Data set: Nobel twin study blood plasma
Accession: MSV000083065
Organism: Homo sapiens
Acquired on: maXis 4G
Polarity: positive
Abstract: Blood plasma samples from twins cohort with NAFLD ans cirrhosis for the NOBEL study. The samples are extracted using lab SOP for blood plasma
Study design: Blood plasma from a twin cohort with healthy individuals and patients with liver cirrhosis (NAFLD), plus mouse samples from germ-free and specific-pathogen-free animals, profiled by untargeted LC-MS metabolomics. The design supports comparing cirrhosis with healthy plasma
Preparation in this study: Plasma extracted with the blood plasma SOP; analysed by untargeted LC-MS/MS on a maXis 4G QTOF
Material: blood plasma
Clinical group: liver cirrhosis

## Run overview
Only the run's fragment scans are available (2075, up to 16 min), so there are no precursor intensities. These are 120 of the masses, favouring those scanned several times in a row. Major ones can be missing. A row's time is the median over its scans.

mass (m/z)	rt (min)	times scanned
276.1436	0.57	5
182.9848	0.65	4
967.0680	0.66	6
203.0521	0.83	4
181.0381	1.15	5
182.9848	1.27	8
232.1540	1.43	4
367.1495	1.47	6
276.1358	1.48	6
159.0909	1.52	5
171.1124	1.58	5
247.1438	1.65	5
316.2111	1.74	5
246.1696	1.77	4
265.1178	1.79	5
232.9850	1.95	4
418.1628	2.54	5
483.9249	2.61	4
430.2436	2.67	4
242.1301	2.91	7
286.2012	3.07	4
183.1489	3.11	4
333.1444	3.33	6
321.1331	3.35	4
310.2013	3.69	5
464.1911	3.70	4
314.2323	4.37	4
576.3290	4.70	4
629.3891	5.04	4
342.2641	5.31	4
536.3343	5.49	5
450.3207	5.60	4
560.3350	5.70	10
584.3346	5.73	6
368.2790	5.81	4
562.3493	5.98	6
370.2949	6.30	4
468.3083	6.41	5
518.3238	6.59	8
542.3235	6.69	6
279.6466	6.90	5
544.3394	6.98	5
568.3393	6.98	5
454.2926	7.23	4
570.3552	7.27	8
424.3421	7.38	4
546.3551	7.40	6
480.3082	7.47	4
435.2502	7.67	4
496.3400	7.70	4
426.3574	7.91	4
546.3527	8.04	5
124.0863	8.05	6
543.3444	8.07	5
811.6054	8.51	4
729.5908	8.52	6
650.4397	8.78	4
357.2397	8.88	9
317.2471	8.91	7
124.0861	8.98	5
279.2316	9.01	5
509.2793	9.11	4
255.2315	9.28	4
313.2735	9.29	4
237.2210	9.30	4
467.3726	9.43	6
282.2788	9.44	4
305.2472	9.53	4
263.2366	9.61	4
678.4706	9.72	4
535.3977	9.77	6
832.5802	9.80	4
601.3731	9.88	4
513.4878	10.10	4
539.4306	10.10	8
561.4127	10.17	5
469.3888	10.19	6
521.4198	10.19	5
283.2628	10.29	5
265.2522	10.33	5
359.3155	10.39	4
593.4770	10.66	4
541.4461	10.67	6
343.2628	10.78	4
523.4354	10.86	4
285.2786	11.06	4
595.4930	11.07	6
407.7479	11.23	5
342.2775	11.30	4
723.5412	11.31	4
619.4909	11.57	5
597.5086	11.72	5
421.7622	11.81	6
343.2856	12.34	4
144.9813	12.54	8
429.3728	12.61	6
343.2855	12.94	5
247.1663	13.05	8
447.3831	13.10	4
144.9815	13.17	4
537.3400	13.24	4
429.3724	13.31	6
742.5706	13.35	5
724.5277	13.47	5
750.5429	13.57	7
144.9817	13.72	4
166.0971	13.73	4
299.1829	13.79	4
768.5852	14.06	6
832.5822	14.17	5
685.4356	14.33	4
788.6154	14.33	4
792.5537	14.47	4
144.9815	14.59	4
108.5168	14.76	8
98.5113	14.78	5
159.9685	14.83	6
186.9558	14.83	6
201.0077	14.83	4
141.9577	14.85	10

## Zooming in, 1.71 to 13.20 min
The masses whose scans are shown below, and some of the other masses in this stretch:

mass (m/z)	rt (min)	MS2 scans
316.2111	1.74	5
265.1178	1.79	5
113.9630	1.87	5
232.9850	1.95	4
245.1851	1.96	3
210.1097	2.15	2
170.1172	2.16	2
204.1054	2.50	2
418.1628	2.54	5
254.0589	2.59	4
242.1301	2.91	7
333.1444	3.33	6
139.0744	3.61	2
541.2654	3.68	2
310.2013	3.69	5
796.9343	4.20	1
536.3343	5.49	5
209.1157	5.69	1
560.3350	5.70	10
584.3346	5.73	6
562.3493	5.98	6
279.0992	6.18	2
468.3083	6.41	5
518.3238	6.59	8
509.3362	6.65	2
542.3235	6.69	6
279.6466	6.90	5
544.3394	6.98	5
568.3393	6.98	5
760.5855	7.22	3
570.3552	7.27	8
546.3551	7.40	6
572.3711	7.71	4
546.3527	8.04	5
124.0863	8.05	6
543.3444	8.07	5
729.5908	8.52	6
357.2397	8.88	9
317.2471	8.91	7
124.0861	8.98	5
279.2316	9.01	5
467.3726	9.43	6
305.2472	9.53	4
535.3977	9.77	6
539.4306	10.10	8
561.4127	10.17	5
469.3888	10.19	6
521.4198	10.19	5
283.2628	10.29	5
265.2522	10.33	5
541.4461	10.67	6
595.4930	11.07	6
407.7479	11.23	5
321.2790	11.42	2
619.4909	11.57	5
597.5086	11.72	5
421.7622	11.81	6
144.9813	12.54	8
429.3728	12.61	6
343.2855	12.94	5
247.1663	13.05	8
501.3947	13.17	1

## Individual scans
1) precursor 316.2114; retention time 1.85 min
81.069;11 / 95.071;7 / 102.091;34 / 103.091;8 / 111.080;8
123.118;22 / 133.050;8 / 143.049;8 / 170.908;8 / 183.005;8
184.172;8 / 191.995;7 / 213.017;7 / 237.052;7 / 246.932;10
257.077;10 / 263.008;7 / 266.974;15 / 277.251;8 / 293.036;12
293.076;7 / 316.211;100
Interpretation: Tentative composition C16H30NO5+. This scan alone may not settle the call.

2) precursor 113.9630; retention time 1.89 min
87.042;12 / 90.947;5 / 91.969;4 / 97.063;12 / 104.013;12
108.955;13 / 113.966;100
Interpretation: Probably not a sample metabolite as such: iron adduct ion, FeC2H4NO+. This scan alone may not settle the call. (p = 0.94)

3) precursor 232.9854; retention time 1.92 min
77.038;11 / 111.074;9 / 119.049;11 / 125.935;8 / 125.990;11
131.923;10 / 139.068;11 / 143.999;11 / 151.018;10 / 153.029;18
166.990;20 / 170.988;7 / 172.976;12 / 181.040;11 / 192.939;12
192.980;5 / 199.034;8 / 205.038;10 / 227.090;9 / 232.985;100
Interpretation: Losses from the precursor: SO3 to 153.029. By mass alone: 153.029 C6H5N2O3+, 77.038 C6H5+. Formula: undetermined. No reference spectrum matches.

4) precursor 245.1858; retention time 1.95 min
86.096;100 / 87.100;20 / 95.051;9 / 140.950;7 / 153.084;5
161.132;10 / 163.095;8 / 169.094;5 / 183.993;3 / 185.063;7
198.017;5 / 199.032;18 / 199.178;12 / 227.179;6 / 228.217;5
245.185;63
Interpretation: C12H25N2O3+; most likely C12H24N2O3 as [M+H]+. No structure assigned. (p = 0.90). Class: Carboxylic acids and derivatives.
Chance of each structure for C12H24N2O3 [M+H]+:
  13% Leucylleucine, CC(C)CC(N)C(=O)NC(CC(C)C)C(=O)O
  10% H-Leu-Ile-OH, CCC(C)C(NC(=O)C(N)CC(C)C)C(=O)O
  6% H-Ile-Leu-OH, CCC(C)C(N)C(=O)NC(CC(C)C)C(=O)O
  4% Isoleucylisoleucine, CCC(C)C(N)C(=O)NC(C(=O)O)C(C)CC
  67% not listed
Peaks:
  86.096 C5H12N+
  245.185 C12H25N2O3+ precursor

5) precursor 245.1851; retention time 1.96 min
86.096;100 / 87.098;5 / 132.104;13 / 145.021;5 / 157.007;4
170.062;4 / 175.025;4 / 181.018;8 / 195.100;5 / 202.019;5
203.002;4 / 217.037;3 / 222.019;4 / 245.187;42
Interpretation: C12H25N2O3+; most likely C12H24N2O3 as [M+H]+. No structure assigned. (p = 0.84). Class: Carboxylic acids and derivatives. This scan alone may not settle the call.
Chance of each structure for C12H24N2O3 [M+H]+:
  12% Leucylleucine, CC(C)CC(N)C(=O)NC(CC(C)C)C(=O)O
  9% H-Leu-Ile-OH, CCC(C)C(NC(=O)C(N)CC(C)C)C(=O)O
  5% H-Ile-Leu-OH, CCC(C)C(N)C(=O)NC(CC(C)C)C(=O)O
  3% Isoleucylisoleucine, CCC(C)C(N)C(=O)NC(C(=O)O)C(C)CC
  71% not listed
Peaks:
  86.096 C5H12N+
  245.187 C12H25N2O3+ precursor

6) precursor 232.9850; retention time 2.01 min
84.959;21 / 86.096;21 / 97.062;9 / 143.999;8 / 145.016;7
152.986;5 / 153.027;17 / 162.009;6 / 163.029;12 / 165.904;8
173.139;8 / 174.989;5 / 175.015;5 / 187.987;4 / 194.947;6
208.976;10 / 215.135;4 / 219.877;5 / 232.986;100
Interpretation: Losses from the precursor: SO3 to 153.027. Formula: undetermined. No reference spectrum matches.

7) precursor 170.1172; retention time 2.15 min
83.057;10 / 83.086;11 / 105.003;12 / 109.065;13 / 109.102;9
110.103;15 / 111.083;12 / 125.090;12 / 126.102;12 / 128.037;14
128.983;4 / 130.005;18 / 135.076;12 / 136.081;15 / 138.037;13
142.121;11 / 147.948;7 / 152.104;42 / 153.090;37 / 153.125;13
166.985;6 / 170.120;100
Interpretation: Losses from the precursor: NH3 to 153.090, CO to 142.121. By mass alone: 126.102 C6H12N3+. Formula: undetermined. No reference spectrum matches.

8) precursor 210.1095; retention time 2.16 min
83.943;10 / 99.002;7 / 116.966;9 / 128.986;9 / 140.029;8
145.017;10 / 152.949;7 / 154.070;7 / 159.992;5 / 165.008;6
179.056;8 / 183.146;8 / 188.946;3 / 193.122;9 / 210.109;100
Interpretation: Tentative composition C9H17NNaO3+. This scan alone may not settle the call.

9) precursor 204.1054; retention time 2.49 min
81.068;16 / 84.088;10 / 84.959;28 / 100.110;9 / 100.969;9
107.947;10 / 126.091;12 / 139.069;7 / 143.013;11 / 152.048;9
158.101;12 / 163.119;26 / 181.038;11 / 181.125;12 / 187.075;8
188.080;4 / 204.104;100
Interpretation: Tentative composition C9H18NO2S+. This scan alone may not settle the call.

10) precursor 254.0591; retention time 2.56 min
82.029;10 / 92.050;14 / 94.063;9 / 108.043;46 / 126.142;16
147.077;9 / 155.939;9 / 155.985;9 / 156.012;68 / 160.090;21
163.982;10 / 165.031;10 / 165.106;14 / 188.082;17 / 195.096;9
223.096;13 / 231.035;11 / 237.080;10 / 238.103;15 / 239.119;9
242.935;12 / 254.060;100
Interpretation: C10H12N3O3S+; most likely C10H11N3O3S as [M+H]+. No structure assigned.

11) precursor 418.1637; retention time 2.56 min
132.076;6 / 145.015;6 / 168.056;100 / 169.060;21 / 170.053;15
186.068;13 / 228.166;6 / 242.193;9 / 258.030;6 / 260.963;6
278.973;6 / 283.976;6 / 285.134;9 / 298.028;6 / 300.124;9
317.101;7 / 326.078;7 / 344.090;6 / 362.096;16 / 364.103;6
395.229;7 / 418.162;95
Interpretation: Tentative composition C19H29ClNO7+. This scan alone may not settle the call. (p = 0.72).
Chance of each structure for C19H28ClNO7 [M+H]+:
  31% CC(NC(C)(C)C)C(OC1OC(C(=O)O)C(O)C(O)C1O)c1cccc(Cl)c1
  6% CC(C(O)c1cccc(Cl)c1)N(C1OC(C(=O)O)C(O)C(O)C1O)C(C)(C)C
  63% not listed
Peaks:
  168.056 C12H8O+•
  186.068 C9H13ClNO+
  418.162 C19H29ClNO7+ precursor

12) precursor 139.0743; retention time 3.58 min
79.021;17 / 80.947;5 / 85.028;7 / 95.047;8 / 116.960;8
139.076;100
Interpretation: Tentative composition C8H11O2+. This scan alone may not settle the call.

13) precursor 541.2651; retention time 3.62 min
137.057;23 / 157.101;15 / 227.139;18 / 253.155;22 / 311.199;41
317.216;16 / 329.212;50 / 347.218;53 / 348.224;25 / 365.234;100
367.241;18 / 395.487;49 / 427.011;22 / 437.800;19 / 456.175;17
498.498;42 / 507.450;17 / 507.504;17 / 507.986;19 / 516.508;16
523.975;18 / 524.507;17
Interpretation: Tentative composition C27H41O11+. This scan alone may not settle the call. Some main peaks are unassigned, so the spectrum may be mixed.

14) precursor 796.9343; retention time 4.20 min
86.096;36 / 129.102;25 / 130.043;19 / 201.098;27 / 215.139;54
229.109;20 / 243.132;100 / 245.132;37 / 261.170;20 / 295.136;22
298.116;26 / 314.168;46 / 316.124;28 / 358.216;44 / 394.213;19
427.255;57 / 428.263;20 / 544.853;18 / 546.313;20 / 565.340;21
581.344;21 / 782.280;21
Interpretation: By mass alone: 129.102 C6H13N2O+, 86.096 C5H12N+. Often a marker: 86.096 (leucine or isoleucine immonium); isomers are possible. Formula: undetermined. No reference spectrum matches.

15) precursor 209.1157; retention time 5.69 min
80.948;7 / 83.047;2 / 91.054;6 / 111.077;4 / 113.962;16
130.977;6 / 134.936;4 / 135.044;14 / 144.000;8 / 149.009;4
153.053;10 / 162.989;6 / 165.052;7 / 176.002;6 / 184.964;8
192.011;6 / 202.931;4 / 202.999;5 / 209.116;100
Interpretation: The ion is C12H17O3+. This scan alone may not settle the call.

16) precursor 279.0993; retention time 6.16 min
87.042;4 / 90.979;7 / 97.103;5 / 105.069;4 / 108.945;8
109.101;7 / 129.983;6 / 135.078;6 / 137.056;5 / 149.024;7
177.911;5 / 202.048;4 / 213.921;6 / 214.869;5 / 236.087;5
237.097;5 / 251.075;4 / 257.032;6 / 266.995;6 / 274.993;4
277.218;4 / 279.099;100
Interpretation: By mass alone: 109.101 C8H13+, 105.069 C8H9+. Formula: undetermined. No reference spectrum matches.

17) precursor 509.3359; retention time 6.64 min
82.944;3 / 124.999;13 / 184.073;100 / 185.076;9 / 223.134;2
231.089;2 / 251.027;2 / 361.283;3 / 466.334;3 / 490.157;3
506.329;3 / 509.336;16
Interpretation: The ion is C24H50N2O7P+. (p = 0.96).
Peaks:
  184.073 C5H15NO4P+
  509.336 C24H50N2O7P+ precursor

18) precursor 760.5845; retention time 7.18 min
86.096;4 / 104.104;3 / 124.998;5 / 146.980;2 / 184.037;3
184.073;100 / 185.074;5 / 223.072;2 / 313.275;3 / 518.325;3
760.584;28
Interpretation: [M+H]+ of PC 34:1, C42H82NO8P. (p = 1.00).
Peaks:
  184.073 C5H15NO4P+
  760.584 C42H83NO8P+ precursor

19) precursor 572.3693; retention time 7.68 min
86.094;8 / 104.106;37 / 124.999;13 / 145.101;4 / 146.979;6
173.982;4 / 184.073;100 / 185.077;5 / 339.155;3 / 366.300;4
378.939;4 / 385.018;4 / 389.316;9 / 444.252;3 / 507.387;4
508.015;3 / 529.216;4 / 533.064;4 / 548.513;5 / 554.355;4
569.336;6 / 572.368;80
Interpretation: [M+H]+ of LPC 22:4, C30H54NO7P. (p = 0.92).
Peaks:
  104.106 C5H14NO+
  124.999 C2H6O4P+
  184.073 C5H15NO4P+
  389.316 C22H46O3P+
  572.368 C30H55NO7P+ precursor

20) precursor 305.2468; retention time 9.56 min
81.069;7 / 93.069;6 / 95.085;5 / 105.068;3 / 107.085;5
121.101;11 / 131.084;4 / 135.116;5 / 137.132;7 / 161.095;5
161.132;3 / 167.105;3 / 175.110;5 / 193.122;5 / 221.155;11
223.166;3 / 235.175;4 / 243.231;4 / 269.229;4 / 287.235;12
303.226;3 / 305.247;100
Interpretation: The ion is C20H33O2+. (p = 0.99). Class: Fatty Acyls.
Peaks:
  81.069 C6H9+
  93.069 C7H9+
  95.085 C7H11+
  107.085 C8H11+
  121.101 C9H13+
  131.084 C10H11+
  135.116 C10H15+
  137.132 C10H17+
  161.095 C11H13O+
  161.132 C12H17+
  167.105 C10H15O2+
  175.110 C12H15O+
  193.122 C12H17O2+
  287.235 C20H31O+ (loss of H2O)
  305.247 C20H33O2+ precursor

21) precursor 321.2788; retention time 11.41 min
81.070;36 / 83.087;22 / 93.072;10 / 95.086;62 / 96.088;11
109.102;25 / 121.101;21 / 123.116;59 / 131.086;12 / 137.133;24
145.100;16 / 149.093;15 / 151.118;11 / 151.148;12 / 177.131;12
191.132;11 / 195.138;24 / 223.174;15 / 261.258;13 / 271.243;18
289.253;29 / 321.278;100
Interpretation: The ion is C21H37O2+. (p = 0.99).
Chance of each structure:
  19% COC(=O)CC(C)CCC1C(C)(O)CCC2C(C)(C)CCCC21C as [M+H-H2O]+
  9% COC(=O)CC(C)CCC1C(C)=CCC2C(C)(C)CCCC12C as [M+H]+
  8% C=C1CCC2C(C)(C)CCCC2(C)C1CCC(C)CC(=O)OC as [M+H]+
  64% not listed
Peaks:
  81.070 C6H9+
  95.086 C7H11+
  109.102 C8H13+
  121.101 C9H13+
  123.116 C9H15+
  131.086 C10H11+
  145.100 C11H13+
  151.148 C11H19+
  195.138 C12H19O2+
  261.258 C19H33+ (loss of C2H4O2)
  321.278 C21H37O2+ precursor

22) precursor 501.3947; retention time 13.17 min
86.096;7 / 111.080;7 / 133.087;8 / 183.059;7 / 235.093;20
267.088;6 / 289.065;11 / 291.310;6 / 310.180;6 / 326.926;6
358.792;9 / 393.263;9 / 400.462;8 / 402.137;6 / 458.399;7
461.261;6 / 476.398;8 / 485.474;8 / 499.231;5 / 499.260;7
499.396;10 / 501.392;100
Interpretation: By mass alone: 111.080 C7H11O+, 86.096 C5H12N+. Often a marker: 86.096 (leucine or isoleucine immonium); isomers are possible. Formula: undetermined. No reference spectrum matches.

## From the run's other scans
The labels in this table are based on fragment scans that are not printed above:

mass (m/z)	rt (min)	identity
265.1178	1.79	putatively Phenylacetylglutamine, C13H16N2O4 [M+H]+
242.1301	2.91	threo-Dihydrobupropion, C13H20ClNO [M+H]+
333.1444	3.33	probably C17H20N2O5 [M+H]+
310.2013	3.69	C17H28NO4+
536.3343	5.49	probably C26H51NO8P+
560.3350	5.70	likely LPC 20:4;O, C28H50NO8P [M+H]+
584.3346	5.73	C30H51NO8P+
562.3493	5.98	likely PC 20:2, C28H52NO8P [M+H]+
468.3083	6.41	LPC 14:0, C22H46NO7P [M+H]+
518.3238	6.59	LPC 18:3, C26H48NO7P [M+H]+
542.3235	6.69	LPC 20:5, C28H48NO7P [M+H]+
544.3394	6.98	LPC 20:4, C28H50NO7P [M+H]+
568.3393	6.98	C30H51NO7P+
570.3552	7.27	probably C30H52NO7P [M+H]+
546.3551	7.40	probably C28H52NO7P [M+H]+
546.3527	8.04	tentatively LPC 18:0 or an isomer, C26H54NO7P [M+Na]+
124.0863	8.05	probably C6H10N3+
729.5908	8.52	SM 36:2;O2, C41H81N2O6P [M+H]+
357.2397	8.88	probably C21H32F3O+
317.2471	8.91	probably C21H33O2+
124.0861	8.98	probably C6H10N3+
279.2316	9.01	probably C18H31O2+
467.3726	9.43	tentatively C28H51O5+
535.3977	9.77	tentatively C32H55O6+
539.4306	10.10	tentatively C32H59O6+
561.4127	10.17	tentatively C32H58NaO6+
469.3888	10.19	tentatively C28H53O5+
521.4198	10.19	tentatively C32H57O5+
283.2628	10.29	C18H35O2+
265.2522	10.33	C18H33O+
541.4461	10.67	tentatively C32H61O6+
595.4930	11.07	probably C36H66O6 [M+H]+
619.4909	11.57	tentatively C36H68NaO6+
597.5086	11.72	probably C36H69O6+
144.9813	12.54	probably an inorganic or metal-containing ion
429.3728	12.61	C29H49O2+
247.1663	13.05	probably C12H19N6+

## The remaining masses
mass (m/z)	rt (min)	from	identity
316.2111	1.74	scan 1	tentatively C16H30NO5+
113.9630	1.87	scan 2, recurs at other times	probably an iron adduct ion (perhaps background, or a peak's tail)
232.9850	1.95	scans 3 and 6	unlabelled
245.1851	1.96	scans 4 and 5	probably C12H24N2O3 [M+H]+
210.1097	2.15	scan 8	tentatively C9H17NNaO3+
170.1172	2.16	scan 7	unlabelled
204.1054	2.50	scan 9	tentatively C9H18NO2S+
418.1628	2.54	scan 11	tentatively C19H29ClNO7+
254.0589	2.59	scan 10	probably C10H11N3O3S [M+H]+
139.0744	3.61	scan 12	tentatively C8H11O2+
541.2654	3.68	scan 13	tentatively C27H41O11+ (the spectrum may be mixed)
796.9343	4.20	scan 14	unlabelled
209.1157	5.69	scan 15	probably C12H17O3+
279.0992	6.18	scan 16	unlabelled
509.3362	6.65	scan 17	C24H50N2O7P+
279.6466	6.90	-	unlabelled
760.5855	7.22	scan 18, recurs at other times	PC 34:1, C42H82NO8P [M+H]+ (perhaps background, or a peak's tail)
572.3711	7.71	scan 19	LPC 22:4, C30H54NO7P [M+H]+
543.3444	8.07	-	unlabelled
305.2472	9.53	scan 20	C20H33O2+
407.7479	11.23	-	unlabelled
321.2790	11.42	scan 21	C21H37O2+
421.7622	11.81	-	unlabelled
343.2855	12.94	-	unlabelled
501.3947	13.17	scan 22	unlabelled